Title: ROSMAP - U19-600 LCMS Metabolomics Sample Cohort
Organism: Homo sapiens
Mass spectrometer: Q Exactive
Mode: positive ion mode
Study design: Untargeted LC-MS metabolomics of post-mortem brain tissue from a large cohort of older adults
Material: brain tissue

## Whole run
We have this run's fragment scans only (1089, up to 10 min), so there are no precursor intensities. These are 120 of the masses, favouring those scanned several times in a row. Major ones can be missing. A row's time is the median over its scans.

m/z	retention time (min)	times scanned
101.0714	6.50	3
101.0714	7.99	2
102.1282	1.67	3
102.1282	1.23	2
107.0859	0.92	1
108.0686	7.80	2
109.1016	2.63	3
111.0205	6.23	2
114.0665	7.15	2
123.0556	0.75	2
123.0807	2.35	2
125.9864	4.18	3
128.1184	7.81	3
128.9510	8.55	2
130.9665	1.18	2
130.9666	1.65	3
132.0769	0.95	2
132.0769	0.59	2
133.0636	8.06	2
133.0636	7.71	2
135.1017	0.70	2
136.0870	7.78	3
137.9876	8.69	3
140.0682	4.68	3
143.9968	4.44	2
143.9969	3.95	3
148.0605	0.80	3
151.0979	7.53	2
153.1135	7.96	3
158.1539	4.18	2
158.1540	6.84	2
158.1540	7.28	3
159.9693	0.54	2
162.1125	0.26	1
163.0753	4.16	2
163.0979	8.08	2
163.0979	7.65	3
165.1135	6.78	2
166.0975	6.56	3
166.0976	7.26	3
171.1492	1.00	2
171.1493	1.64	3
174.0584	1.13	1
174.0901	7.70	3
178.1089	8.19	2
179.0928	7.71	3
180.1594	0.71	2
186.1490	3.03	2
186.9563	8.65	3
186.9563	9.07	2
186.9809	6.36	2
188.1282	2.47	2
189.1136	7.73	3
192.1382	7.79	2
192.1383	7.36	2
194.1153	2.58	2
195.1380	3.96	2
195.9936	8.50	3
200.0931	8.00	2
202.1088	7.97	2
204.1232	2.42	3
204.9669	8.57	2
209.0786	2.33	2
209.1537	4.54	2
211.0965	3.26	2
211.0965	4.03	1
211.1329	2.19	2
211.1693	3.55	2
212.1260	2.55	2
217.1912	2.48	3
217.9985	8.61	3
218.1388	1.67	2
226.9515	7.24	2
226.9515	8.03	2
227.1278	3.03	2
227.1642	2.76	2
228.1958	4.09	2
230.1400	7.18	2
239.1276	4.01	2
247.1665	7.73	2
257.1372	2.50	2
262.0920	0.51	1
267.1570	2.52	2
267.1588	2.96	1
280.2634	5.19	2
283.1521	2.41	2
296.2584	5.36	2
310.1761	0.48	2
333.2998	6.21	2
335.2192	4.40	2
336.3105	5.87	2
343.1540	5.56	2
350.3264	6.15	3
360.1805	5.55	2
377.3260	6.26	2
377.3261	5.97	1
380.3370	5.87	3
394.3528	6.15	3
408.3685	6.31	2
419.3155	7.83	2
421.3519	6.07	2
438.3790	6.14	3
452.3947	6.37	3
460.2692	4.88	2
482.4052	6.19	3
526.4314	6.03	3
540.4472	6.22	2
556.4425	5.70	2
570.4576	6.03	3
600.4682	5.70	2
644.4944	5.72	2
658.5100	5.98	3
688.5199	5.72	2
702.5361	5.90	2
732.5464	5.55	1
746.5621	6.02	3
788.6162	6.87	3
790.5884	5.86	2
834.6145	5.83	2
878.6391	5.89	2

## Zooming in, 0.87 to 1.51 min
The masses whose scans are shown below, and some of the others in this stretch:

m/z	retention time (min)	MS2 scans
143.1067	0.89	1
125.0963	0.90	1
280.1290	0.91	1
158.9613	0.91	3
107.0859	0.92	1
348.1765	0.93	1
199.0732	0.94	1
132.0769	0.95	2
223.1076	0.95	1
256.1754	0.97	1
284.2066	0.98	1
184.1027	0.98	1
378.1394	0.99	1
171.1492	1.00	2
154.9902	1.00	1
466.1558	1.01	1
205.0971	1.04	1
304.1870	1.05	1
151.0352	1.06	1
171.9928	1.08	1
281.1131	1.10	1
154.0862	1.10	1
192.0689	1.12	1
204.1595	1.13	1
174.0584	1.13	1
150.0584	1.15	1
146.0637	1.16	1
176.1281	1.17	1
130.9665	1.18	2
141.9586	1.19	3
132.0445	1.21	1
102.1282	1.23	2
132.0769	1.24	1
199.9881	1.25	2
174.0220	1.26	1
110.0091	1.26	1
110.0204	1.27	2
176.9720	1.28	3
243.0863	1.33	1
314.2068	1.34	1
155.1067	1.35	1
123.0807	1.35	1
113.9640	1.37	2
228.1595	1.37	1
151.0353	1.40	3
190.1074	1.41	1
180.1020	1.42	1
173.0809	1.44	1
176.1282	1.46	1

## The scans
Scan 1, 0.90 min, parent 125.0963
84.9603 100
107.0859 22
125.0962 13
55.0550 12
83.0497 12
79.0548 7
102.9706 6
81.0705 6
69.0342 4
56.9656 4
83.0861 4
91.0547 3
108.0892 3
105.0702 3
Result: Ion C8H13O+, likely [M+H]+ of C8H12O; structure open. Much of the strong signal is not assigned to this ion.

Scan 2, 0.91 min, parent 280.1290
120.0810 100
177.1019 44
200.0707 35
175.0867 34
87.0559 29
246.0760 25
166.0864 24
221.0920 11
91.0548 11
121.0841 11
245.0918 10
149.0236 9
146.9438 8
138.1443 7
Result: [M+H]+ of C13H17N3O4; a weak lead is asparaginyl-phenylalanine, NC(=O)CC(N)C(=O)NC(Cc1ccccc1)C(=O)O or something close to it. Confidence 0.54.
Fragment ions: 245.0918 C13H13N2O3+ (loss of H2O + NH3); 221.0920 C11H13N2O3+ (loss of C2H5NO); 200.0707 C12H10NO2+; 177.1019 C10H13N2O+ (loss of C3H5NO3); 175.0867 C10H11N2O+ (loss of C3H7NO3); 166.0864 C9H12NO2+ (loss of C4H6N2O2); 149.0236 C8H5O3+ (loss of C5H13N3O); 120.0810 C8H10N+ (loss of C5H8N2O4); 91.0548 C7H7+ (loss of C6H11N3O4); 87.0559 C3H7N2O+ (loss of C10H11NO3)

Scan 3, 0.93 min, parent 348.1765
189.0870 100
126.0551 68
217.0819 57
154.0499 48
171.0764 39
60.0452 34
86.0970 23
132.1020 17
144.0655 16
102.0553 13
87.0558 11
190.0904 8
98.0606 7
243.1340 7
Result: Ion C14H26N3O7+, likely [M+H]+ of C14H25N3O7; structure open. Confidence 1.00.
Fragment ions: 243.1340 C11H19N2O4+ (loss of C3H7NO3); 217.0819 C8H13N2O5+ (loss of C6H13NO2); 189.0870 C7H13N2O4+ (loss of C7H13NO3); 171.0764 C7H11N2O3+ (loss of C7H15NO4); 154.0499 C7H8NO3+ (loss of C7H18N2O4); 144.0655 C6H10NO3+; 132.1020 C6H14NO2+; 126.0551 C6H8NO2+; 102.0553 C4H8NO2+; 98.0606 C5H8NO+; 87.0558 C3H7N2O+; 86.0970 C5H12N+; 60.0452 C2H6NO+
Candidates for C14H25N3O7 [M+H]+, with the chance of each: Ser-Glu-Leu, CC(C)CC(NC(=O)C(CCC(=O)O)NC(=O)C(N)CO)C(=O)O 24%; Ser-Glu-Ile, CCC(C)C(NC(=O)C(CCC(=O)O)NC(=O)C(N)CO)C(=O)O 7%; not listed 69%

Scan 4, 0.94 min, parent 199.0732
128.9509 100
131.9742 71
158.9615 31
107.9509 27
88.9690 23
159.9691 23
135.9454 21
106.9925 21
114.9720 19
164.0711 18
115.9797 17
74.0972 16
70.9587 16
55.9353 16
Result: Likely calcium adduct ion: CaC5H16N2O2Na+. Confidence 0.73.

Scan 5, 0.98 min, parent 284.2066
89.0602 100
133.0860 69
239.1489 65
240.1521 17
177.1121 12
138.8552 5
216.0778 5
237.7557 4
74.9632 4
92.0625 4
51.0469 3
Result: [M+NH4]+ of C12H26O6; best candidate, uncertain: 3,6,9,12,15-Pentaoxaheptadecan-1-ol, CCOCCOCCOCCOCCOCCO. Confidence 0.54.
Fragment ions: 239.1489 C10H23O6+ (loss of C2H7N); 133.0860 C6H13O3+; 89.0602 C4H9O2+
Candidates for C12H26O6 [M+NH4]+, with the chance of each: 3,6,9,12,15-Pentaoxaheptadecan-1-ol, CCOCCOCCOCCOCCOCCO 54%; not listed 46%

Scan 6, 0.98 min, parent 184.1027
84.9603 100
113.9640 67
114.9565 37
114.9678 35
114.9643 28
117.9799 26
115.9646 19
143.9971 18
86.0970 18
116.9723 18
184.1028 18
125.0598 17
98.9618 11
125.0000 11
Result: Not annotated.

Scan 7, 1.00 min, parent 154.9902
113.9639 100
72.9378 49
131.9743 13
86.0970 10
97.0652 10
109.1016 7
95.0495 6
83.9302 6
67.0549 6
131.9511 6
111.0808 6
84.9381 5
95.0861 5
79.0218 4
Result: Likely iron adduct ion: FeC4H7N2O+. Confidence 0.94.

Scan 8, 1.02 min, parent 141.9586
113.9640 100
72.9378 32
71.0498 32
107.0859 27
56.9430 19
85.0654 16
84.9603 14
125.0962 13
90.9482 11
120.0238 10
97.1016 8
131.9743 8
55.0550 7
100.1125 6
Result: Likely iron adduct ion: FeC3H4NO2+. Confidence 0.97.

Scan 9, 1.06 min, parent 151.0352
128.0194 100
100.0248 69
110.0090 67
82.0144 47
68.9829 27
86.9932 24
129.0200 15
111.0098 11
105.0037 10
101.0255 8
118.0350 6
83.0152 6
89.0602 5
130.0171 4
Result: Likely magnesium adduct ion: MgC5H7N2O2+. Confidence 0.79.

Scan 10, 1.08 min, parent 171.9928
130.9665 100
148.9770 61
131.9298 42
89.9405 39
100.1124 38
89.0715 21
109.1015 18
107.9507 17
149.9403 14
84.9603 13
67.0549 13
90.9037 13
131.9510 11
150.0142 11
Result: Likely inorganic or metal-containing ion. Confidence 0.80.

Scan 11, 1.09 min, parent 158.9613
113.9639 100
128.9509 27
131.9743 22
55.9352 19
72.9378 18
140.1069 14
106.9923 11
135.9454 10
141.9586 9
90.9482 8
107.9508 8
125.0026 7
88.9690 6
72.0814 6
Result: Likely salt cluster ion. Confidence 0.80.

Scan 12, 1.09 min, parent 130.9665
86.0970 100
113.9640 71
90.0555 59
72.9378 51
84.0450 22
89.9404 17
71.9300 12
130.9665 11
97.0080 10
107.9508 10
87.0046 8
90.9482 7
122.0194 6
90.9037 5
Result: Likely iron adduct ion: FeC2H5NO2+. Confidence 0.97.

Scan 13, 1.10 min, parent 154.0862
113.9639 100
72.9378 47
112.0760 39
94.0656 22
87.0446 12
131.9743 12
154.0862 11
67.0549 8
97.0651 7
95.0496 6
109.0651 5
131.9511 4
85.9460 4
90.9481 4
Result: Best ion formula, uncertain: C8H12NO2+. Much of the strong signal is not assigned to this ion.

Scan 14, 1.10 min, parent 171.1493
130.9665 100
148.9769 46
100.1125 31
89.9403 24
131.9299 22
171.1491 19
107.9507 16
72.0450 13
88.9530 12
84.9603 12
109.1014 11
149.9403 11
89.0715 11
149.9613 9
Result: Ion C9H19N2O+, likely [M+H]+ of C9H18N2O; structure open. Much of the strong signal is not assigned to this ion.

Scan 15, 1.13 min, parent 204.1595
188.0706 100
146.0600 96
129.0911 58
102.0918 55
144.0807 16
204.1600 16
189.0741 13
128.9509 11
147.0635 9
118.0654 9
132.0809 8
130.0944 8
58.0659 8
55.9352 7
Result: Best ion formula, uncertain: C10H22NO3+. Much of the strong signal is not assigned to this ion.

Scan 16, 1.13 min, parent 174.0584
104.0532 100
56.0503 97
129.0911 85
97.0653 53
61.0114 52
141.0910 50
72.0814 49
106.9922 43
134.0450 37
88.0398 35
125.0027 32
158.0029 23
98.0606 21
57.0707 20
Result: [M+H-H2O]+ of C7H13NO3S; a weak lead is N-acetyl-dl-methionine, CSCCC(NC(C)=O)C(=O)O or something close to it. Confidence 0.59.
Fragment ions: 104.0532 C4H10NS+ (loss of C3H2O2); 98.0606 C5H8NO+ (loss of C2H4OS); 97.0653 C6H9O+ (loss of CH3NOS); 88.0398 C3H6NO2+ (loss of C4H6S); 72.0814 C4H10N+ (loss of C3H2O2S); 61.0114 C2H5S+ (loss of C5H7NO2); 57.0707 C4H9+ (loss of C3H3NO2S); 56.0503 C3H6N+ (loss of C4H6O2S)
Candidates for C7H13NO3S [M+H-H2O]+, with the chance of each: N-acetyl-dl-methionine, CSCCC(NC(C)=O)C(=O)O 46%; not listed 54%

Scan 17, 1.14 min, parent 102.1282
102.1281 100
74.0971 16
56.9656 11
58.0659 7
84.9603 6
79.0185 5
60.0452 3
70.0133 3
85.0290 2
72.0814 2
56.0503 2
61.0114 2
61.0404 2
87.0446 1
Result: [M+H]+ of C6H15N; best candidate, uncertain: Triethylamine, CCN(CC)CC.

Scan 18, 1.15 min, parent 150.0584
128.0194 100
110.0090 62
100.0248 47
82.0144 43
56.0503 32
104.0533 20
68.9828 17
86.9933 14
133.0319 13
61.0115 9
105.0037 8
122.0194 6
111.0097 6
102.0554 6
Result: Composition C5H12NO2S+; not identified further. Possibly formed in the source. Much of the strong signal is not assigned to this ion.

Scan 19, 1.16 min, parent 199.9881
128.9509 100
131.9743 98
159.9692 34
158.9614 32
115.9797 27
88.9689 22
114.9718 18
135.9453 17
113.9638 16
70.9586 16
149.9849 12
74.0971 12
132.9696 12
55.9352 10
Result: Likely inorganic or metal-containing ion. Confidence 0.80.

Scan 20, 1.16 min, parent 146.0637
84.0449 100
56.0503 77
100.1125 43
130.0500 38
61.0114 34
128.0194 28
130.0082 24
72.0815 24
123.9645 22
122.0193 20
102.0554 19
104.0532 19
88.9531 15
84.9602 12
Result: Best ion formula, uncertain: C6H12NOS+. Possibly formed in the source. Confidence 0.84.
Fragment ions: 104.0532 C4H10NS+ (loss of C2H2O); 84.0449 C4H6NO+ (loss of C2H6S); 72.0815 C4H10N+ (loss of C2H2OS); 61.0114 C2H5S+ (loss of C4H7NO); 56.0503 C3H6N+ (loss of C3H6OS)

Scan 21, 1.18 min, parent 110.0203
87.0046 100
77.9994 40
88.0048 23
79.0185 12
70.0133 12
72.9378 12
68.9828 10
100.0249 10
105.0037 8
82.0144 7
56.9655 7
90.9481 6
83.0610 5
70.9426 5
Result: Likely inorganic or metal-containing ion. Confidence 0.91.

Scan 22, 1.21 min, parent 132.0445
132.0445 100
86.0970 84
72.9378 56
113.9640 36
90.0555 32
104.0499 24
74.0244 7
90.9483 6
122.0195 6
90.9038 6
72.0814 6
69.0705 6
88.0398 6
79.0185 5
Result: Precursor loses CO to 104.0499. Fragments with one fitting formula: 104.0499 C7H6N+.

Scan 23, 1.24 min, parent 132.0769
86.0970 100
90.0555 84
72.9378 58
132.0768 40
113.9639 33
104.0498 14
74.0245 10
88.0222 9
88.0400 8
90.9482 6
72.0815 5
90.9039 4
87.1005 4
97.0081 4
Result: Composition C4H10N3O2+; not identified further. Much of the strong signal is not assigned to this ion.

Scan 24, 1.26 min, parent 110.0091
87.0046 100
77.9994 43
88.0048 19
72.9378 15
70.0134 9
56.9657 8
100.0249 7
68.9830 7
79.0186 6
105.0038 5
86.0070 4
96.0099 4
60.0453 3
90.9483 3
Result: Likely magnesium adduct ion: MgC3H4NO2+. Confidence 0.94.

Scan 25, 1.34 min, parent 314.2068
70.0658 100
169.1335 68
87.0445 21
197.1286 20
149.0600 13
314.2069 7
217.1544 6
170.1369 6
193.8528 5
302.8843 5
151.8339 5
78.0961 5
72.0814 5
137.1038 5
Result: [M+H]+ of C15H27N3O4; probably Pro-Val-Val, CC(C)C(NC(=O)C(NC(=O)C1CCCN1)C(C)C)C(=O)O or a near isomer. Confidence 0.74.
Fragment ions: 314.2069 C15H28N3O4+ (precursor); 217.1544 C10H21N2O3+ (loss of C5H7NO); 197.1286 C10H17N2O2+ (loss of C5H11NO2); 169.1335 C9H17N2O+ (loss of C6H11NO3); 149.0600 C9H9O2+; 87.0445 C4H7O2+; 72.0814 C4H10N+; 70.0658 C4H8N+

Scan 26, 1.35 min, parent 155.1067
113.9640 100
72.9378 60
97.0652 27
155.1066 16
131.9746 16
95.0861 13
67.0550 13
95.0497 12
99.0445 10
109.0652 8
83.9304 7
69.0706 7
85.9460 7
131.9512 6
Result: Ion C9H15O2+, likely [M+H]+ of C9H14O2; structure open. Much of the strong signal is not assigned to this ion.

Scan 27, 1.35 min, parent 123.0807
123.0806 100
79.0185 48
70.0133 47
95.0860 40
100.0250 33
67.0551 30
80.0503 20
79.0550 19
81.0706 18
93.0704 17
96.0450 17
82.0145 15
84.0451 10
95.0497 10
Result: Ion C8H11O+, likely [M+H]+ of C8H10O; structure open. Confidence 0.84.
Fragment ions: 123.0806 C8H11O+ (precursor); 95.0860 C7H11+ (loss of CO); 95.0497 C6H7O+ (loss of C2H4); 93.0704 C7H9+ (loss of CH2O); 81.0706 C6H9+ (loss of C2H2O); 79.0550 C6H7+ (loss of C2H4O); 79.0185 C5H3O+ (loss of C3H8); 67.0551 C5H7+ (loss of C3H4O)

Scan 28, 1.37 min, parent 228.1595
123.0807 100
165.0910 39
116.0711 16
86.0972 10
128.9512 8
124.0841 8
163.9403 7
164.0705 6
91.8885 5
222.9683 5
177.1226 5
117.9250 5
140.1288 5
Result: Composition C12H22NO3+; not identified further. Confidence 0.97.
Fragment ions: 165.0910 C10H13O2+; 123.0807 C8H11O+ (loss of C4H11NO2)

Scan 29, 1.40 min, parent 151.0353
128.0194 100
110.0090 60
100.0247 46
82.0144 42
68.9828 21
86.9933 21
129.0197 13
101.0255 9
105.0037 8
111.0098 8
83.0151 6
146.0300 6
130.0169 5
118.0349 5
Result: Likely magnesium adduct ion: MgC5H7N2O2+. Confidence 0.79.

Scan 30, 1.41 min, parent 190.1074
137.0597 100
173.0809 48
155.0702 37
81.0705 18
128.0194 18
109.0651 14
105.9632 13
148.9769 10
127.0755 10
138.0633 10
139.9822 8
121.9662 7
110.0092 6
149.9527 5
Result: Ion C8H16NO4+, likely [M+NH4]+ of C8H12O4; structure open. Confidence 0.93.
Fragment ions: 173.0809 C8H13O4+ (loss of NH3); 155.0702 C8H11O3+ (loss of H2O + NH3); 137.0597 C8H9O2+ (loss of 2 H2O + NH3); 127.0755 C7H11O2+ (loss of CH5NO2); 109.0651 C7H9O+; 81.0705 C6H9+ (loss of C2H7NO4)

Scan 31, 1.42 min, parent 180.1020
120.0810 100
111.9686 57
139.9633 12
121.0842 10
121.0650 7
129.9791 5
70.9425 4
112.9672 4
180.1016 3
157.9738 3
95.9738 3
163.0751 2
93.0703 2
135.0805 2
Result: Methyl l-phenylalaninate, COC(=O)C(N)Cc1ccccc1; C10H13NO2, [M+H]+. No standard was run. Confidence 0.99.
Fragment ions: 180.1016 C10H14NO2+ (precursor); 121.0650 C8H9O+ (loss of C2H5NO); 120.0810 C8H10N+ phenylalanine immonium
Candidates for C10H13NO2 [M+H]+, with the chance of each: Methyl l-phenylalaninate, COC(=O)C(N)Cc1ccccc1 99%; not listed 1%

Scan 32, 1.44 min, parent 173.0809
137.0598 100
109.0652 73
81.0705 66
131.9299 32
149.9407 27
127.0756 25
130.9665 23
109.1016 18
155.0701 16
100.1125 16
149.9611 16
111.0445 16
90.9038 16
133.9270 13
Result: Appears at about the same time as scan 30, and together they fit one molecule, C8H12O4, as [M+NH4]+ there and [M+H]+ here. The ion is then C8H13O4+.
Fragment ions: 155.0701 C8H11O3+ (loss of H2O); 137.0598 C8H9O2+ (loss of 2 H2O); 127.0756 C7H11O2+ (loss of CH2O2); 111.0445 C6H7O2+ (loss of C2H6O2); 109.0652 C7H9O+ (loss of CH2O2 + H2O); 81.0705 C6H9+ (loss of C2H4O4)

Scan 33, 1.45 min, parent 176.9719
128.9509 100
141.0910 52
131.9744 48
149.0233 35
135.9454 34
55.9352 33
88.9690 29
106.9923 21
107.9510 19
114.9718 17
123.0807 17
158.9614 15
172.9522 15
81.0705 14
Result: Likely iron adduct ion: FeC3H7NO4+. Confidence 0.94.

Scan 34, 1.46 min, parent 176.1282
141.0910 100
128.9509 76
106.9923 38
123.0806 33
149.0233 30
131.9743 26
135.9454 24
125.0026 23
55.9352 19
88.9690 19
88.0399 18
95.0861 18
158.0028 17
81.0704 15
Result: Composition C8H18NO3+; not identified further. A better scan would help confirm this. Much of the strong signal is not assigned to this ion.

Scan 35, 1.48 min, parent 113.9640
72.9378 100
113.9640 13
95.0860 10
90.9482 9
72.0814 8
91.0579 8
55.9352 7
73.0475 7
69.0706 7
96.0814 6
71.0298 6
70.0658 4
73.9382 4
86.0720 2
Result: Likely iron adduct ion: FeC2H4NO+. Confidence 0.97.

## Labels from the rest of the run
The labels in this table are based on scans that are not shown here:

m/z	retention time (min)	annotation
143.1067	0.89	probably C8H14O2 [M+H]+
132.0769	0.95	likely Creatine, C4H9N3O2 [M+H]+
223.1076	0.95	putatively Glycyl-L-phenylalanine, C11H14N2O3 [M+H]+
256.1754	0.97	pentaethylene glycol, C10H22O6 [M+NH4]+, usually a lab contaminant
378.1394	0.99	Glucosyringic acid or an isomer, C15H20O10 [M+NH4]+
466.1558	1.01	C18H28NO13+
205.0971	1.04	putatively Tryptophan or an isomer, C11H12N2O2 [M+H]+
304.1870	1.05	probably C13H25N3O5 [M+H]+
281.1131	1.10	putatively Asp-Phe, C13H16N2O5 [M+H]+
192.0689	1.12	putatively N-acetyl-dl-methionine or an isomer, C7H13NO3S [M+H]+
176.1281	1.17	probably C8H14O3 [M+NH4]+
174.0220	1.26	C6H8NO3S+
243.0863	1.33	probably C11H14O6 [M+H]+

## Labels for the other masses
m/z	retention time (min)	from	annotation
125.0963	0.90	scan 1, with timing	probably [M+H-H2O]+ of the molecule that gives 143.1067 (C8H14O2)
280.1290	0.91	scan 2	tentatively asparaginyl-phenylalanine or an isomer, C13H17N3O4 [M+H]+
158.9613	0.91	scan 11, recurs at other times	probably a salt cluster ion (perhaps background, or a peak's tail)
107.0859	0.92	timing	probably [M+H-2H2O]+ of the molecule that gives 143.1067 (C8H14O2)
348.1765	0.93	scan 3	probably C14H25N3O7 [M+H]+
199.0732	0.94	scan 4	probably a calcium adduct ion
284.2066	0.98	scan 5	tentatively 3,6,9,12,15-Pentaoxaheptadecan-1-ol, C12H26O6 [M+NH4]+, usually a lab contaminant
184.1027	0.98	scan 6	unknown
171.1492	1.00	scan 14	probably C9H18N2O [M+H]+ (the spectrum may be mixed)
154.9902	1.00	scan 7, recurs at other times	probably an iron adduct ion (perhaps background, or a peak's tail)
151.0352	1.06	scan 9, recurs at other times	probably a magnesium adduct ion (perhaps background, or a peak's tail)
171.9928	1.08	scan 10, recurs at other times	probably an inorganic or metal-containing ion (perhaps background, or a peak's tail)
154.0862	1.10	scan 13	tentatively C8H12NO2+ (the spectrum may be mixed)
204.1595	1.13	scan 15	tentatively C10H22NO3+ (the spectrum may be mixed)
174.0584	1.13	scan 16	tentatively N-acetyl-dl-methionine or an isomer, C7H13NO3S [M+H-H2O]+
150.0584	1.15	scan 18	probably C5H12NO2S+ (the spectrum may be mixed)
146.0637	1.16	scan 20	tentatively C6H12NOS+
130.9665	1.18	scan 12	probably an iron adduct ion
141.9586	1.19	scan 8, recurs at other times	probably an iron adduct ion (perhaps background, or a peak's tail)
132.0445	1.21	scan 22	unknown
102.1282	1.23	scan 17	tentatively Triethylamine, C6H15N [M+H]+, usually a lab contaminant
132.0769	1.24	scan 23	probably C4H10N3O2+ (the spectrum may be mixed)
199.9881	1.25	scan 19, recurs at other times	probably an inorganic or metal-containing ion (perhaps background, or a peak's tail)
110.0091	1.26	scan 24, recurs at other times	probably a magnesium adduct ion (perhaps background, or a peak's tail)
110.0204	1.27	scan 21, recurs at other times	probably an inorganic or metal-containing ion (perhaps background, or a peak's tail)
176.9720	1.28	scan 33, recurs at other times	probably an iron adduct ion (perhaps background, or a peak's tail)
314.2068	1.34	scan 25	likely Pro-Val-Val or an isomer, C15H27N3O4 [M+H]+
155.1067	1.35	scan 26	probably C9H14O2 [M+H]+ (the spectrum may be mixed)
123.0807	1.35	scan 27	probably C8H10O [M+H]+
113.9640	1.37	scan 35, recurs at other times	probably an iron adduct ion (perhaps background, or a peak's tail)
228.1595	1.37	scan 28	C12H22NO3+
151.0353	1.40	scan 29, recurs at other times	probably a magnesium adduct ion (perhaps background, or a peak's tail)
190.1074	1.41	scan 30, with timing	probably [M+NH4]+ of the molecule that gives 173.0809 (C8H12O4)
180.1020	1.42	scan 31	Methyl l-phenylalaninate, C10H13NO2 [M+H]+
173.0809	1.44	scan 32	probably C8H12O4 [M+H]+
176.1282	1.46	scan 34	probably C8H18NO3+ (the spectrum may be mixed)

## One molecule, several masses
- At 0.89 min, 3 masses probably come from one molecule, C8H14O2: 143.1067 [M+H]+, 125.0963 [M+H-H2O]+ and 107.0859 [M+H-2H2O]+.
- At 1.44 min, 2 masses probably come from one molecule, C8H12O4: 173.0809 [M+H]+ and 190.1074 [M+NH4]+.